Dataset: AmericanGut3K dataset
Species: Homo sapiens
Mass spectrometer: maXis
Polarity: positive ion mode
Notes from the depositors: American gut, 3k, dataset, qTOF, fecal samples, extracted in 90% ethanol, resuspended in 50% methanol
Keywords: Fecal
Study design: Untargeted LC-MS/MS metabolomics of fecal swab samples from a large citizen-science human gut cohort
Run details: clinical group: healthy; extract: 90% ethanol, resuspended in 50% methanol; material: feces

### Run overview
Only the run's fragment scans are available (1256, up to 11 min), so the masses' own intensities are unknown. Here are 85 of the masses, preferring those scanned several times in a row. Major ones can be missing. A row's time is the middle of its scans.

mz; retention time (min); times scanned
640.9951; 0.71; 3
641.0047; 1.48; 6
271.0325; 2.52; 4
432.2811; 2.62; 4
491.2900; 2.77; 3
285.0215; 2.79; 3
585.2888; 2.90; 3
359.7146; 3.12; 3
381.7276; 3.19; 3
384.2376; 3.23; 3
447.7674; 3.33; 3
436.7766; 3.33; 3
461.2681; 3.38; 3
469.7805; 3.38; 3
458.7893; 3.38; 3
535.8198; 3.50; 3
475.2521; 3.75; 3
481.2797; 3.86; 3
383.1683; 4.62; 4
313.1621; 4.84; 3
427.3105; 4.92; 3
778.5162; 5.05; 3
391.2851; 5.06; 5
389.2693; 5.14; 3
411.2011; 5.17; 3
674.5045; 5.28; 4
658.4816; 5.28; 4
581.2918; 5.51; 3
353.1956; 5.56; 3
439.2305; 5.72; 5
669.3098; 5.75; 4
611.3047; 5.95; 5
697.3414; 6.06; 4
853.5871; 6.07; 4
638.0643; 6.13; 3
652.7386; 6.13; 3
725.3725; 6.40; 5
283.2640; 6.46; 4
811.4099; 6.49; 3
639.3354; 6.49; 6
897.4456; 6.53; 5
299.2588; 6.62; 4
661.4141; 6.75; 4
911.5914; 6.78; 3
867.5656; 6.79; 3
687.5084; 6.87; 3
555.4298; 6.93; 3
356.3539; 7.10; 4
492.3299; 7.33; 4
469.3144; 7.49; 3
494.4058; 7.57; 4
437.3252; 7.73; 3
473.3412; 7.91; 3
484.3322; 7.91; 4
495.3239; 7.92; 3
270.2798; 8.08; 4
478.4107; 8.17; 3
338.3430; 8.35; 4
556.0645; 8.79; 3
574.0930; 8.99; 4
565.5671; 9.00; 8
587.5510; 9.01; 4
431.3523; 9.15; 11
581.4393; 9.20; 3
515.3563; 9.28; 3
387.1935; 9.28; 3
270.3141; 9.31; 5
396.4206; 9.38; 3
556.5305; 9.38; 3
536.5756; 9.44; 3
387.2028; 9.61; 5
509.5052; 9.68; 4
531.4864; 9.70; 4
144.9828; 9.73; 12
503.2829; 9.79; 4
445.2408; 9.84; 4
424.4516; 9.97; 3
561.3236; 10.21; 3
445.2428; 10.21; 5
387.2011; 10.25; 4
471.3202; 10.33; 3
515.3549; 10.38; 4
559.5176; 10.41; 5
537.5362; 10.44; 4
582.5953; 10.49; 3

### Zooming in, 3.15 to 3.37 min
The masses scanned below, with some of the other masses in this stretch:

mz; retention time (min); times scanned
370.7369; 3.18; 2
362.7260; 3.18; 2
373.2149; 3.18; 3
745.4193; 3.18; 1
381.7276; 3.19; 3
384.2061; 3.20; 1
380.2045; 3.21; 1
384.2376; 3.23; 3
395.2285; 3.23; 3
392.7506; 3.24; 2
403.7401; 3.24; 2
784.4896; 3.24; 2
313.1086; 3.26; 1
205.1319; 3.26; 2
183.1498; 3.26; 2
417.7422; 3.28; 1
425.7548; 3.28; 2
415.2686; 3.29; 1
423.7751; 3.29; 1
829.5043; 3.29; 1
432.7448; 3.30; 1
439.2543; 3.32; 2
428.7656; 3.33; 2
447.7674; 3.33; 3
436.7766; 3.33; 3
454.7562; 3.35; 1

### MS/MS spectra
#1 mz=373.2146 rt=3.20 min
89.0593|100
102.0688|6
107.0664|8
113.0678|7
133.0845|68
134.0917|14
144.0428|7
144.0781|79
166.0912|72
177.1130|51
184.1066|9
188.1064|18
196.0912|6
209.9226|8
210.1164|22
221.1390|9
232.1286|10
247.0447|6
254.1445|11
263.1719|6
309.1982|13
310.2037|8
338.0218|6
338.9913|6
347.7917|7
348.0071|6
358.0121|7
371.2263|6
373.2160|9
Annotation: Reads as magnesium adduct ion (MgC11H33N4O8+). Confidence 0.58.

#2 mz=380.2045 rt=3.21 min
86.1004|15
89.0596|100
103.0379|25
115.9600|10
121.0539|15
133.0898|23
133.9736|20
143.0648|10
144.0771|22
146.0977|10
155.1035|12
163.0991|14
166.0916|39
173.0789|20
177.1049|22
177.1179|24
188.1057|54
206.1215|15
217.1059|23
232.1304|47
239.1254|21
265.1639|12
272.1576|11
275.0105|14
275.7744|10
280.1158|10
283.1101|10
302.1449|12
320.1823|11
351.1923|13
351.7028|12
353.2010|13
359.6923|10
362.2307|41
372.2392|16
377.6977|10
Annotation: Best ion formula, uncertain: C20H30NO6+. This scan alone may not settle the call.

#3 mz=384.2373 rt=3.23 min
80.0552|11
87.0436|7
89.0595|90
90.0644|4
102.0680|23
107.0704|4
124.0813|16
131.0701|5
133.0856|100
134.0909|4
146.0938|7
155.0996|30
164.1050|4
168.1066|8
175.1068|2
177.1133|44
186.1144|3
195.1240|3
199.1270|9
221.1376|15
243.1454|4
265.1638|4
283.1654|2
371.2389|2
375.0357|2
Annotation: C20H34NO6+; most likely C20H33NO6 as [M+H]+. No structure assigned. This scan alone may not settle the call. Confidence 0.73.
Annotated peaks: 87.0436 = C4H7O2+ | 89.0595 = C4H9O2+ | 131.0701 = C6H11O3+ | 133.0856 = C6H13O3+ | 177.1133 = C11H15NO+• | 221.1376 = C10H21O5+

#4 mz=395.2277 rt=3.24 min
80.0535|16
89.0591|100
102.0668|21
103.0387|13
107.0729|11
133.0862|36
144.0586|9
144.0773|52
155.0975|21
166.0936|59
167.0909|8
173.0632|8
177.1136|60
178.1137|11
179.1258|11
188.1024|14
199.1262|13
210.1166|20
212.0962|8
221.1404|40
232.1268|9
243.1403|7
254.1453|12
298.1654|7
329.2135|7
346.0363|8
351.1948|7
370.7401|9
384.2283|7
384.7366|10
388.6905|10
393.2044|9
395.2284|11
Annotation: Low-mass fragments fit 133.0862 C6H13O3+, 103.0387 C4H7O3+, 89.0591 C4H9O2+.

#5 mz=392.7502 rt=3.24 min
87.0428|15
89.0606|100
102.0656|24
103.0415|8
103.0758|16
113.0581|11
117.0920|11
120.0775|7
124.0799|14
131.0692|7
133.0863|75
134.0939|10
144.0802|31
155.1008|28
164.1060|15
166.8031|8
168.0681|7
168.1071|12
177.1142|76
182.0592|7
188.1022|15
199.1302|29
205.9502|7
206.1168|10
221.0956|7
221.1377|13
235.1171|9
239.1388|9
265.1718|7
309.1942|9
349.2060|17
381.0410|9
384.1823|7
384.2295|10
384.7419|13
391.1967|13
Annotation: Low-mass fragments fit 144.0802 C10H10N+, 133.0863 C6H13O3+, 103.0758 C5H11O2+, 102.0656 C3H8N3O+.

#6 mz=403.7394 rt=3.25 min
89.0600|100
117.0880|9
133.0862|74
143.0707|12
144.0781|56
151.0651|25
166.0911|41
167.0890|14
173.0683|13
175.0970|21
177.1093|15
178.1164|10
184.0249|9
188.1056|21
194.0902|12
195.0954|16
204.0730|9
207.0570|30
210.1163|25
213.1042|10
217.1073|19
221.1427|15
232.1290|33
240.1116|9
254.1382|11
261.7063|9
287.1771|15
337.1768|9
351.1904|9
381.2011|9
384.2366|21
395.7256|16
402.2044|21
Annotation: Low-mass fragments fit 143.0707 C7H11O3+, 133.0862 C6H13O3+, 89.0600 C4H9O2+.

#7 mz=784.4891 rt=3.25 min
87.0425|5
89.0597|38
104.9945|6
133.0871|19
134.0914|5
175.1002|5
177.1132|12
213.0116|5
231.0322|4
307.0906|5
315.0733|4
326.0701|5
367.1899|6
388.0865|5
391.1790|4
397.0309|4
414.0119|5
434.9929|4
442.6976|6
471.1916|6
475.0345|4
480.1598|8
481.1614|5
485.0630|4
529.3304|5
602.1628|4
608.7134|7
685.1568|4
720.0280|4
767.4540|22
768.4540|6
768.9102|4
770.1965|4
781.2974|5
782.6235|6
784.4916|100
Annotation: Comes out with scan 3, and the two masses fit one molecule, C20H33NO6, as [M+H]+ there and [2M+NH4]+ here. Without that clue: Likely HO-PEG17-OH, OCCOCCOCCOCCOCCOCCOCCOCCOCCOCCOCCOCCOCCOCCOCCOCCOCCO (C34H70O18, [M+NH4]+).

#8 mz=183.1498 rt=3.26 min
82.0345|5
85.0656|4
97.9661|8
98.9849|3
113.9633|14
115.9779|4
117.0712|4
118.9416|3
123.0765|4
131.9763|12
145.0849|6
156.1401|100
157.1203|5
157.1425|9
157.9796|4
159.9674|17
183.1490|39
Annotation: Ion formula C10H19N2O+; adduct and structure open. This scan alone may not settle the call. Much of the strong signal is not assigned to this ion.

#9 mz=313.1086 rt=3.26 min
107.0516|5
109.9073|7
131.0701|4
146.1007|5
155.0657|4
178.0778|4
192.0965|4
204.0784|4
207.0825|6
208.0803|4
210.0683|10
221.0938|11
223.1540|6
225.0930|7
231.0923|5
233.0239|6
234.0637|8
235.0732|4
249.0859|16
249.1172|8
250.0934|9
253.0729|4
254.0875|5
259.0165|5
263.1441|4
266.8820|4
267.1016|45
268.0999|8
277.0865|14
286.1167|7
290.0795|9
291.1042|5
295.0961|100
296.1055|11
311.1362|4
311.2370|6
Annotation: C18H17O5+; most likely C18H16O5 as [M+H]+. No structure assigned. This scan alone may not settle the call. Confidence 0.71.
Annotated peaks: 210.0683 = C14H10O2+• | 267.1016 = C17H15O3+ (CH2O2 lost) | 277.0865 = C18H13O3+ (2 H2O lost) | 295.0961 = C18H15O4+ (H2O lost) | 296.1055 = C18H16O4+•

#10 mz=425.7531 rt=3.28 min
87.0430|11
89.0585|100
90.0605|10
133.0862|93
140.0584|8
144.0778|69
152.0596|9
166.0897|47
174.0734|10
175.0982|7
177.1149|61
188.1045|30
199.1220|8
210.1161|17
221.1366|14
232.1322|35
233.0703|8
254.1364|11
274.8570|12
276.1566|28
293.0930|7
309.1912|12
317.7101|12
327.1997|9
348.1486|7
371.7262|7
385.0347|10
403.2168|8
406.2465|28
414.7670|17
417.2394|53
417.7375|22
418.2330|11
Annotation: Low-mass fragments fit 133.0862 C6H13O3+, 89.0585 C4H9O2+, 87.0430 C4H7O2+.

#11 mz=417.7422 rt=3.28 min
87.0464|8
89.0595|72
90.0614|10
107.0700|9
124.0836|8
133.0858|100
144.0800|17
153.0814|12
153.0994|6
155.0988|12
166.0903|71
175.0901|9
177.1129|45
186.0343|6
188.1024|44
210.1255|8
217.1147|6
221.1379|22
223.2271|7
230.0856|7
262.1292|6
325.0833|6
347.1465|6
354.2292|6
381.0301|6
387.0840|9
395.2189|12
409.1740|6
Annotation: Low-mass fragments fit 144.0800 C10H10N+, 107.0700 C4H11O3+, 89.0595 C4H9O2+.

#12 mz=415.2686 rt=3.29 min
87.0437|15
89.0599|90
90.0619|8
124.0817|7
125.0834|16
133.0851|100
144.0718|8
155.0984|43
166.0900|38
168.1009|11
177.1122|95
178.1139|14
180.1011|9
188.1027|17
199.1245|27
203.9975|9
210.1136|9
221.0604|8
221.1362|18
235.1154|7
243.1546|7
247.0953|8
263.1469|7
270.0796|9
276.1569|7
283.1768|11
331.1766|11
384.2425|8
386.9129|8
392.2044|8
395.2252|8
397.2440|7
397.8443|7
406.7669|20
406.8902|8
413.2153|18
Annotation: Low-mass fragments fit 89.0599 C4H9O2+, 87.0437 C4H7O2+.

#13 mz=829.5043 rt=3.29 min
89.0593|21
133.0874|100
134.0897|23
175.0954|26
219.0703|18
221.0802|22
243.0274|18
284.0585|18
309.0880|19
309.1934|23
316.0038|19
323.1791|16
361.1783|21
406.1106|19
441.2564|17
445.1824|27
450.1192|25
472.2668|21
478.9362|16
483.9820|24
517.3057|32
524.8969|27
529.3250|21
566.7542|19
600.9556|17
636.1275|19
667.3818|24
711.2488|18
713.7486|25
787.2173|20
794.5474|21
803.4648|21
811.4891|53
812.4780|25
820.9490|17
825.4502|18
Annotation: Losses from the precursor: NH3 to 812.4780, H2O to 811.4891. Low-mass fragments fit 89.0593 C4H9O2+.

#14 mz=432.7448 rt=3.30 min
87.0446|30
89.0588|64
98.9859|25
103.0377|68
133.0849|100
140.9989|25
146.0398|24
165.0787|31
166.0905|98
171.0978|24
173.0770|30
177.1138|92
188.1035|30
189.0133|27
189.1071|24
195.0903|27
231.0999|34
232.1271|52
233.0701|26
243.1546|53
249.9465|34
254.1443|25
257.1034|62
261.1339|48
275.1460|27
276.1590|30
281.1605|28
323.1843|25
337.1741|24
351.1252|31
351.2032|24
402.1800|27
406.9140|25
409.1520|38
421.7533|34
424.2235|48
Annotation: Low-mass fragments fit 89.0588 C4H9O2+, 87.0446 C4H7O2+.

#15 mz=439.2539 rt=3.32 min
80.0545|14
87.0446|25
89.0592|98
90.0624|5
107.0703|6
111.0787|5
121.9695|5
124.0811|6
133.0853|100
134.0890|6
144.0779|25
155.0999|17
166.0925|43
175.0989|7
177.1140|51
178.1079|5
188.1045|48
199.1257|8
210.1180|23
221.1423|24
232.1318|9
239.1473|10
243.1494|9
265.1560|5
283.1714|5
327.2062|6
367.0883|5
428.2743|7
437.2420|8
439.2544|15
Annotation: Low-mass fragments fit 107.0703 C4H11O3+, 89.0592 C4H9O2+, 87.0446 C4H7O2+.

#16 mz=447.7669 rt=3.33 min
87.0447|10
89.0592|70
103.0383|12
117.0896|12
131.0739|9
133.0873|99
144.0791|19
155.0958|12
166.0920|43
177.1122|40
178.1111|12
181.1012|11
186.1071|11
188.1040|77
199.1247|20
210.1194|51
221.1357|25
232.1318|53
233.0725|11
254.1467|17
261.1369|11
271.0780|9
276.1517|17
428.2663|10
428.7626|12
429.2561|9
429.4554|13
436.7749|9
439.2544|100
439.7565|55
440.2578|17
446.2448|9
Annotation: Low-mass fragments fit 103.0383 C4H7O3+, 89.0592 C4H9O2+, 87.0447 C4H7O2+.

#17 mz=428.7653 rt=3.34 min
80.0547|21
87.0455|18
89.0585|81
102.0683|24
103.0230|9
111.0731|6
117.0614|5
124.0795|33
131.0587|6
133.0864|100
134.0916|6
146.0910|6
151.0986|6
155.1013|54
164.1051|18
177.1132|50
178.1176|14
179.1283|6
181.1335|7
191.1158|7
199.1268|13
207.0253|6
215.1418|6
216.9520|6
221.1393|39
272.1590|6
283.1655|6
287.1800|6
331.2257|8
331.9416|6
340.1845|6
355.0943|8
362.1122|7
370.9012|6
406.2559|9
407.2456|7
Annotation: Low-mass fragments fit 133.0864 C6H13O3+, 89.0585 C4H9O2+.

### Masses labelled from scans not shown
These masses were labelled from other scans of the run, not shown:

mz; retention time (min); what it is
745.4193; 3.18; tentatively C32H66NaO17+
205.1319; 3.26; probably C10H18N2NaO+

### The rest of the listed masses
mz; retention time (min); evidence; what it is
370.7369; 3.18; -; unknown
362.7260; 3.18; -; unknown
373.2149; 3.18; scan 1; probably a magnesium adduct ion
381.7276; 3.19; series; likely an ethoxylated polymer, one of a series 44.026 Da apart in neutral mass
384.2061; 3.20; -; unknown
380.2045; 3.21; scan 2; tentatively C20H30NO6+
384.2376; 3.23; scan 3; probably C20H33NO6 [M+H]+
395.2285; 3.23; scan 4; unknown
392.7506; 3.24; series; likely an ethoxylated polymer, one of a series 44.026 Da apart in neutral mass
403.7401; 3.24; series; likely an ethoxylated polymer, one of a series 44.026 Da apart in neutral mass
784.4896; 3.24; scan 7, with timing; likely HO-PEG17-OH, C34H70O18 [M+NH4]+, usually a lab contaminant, though it may just be [2M+NH4]+ of the molecule that gives 384.2376 (C20H33NO6)
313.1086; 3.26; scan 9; probably C18H16O5 [M+H]+
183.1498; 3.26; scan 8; probably C10H19N2O+ (the spectrum may be mixed)
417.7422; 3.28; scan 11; unknown
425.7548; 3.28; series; likely an ethoxylated polymer, one of a series 44.026 Da apart in neutral mass
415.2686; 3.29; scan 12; unknown
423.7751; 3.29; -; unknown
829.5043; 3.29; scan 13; unknown
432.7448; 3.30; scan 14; unknown
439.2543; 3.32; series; likely an ethoxylated polymer, one of a series 44.026 Da apart in neutral mass
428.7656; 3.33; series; likely an ethoxylated polymer, one of a series 44.026 Da apart in neutral mass
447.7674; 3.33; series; likely an ethoxylated polymer, one of a series 44.026 Da apart in neutral mass
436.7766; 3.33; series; likely an ethoxylated polymer, one of a series 44.026 Da apart in neutral mass
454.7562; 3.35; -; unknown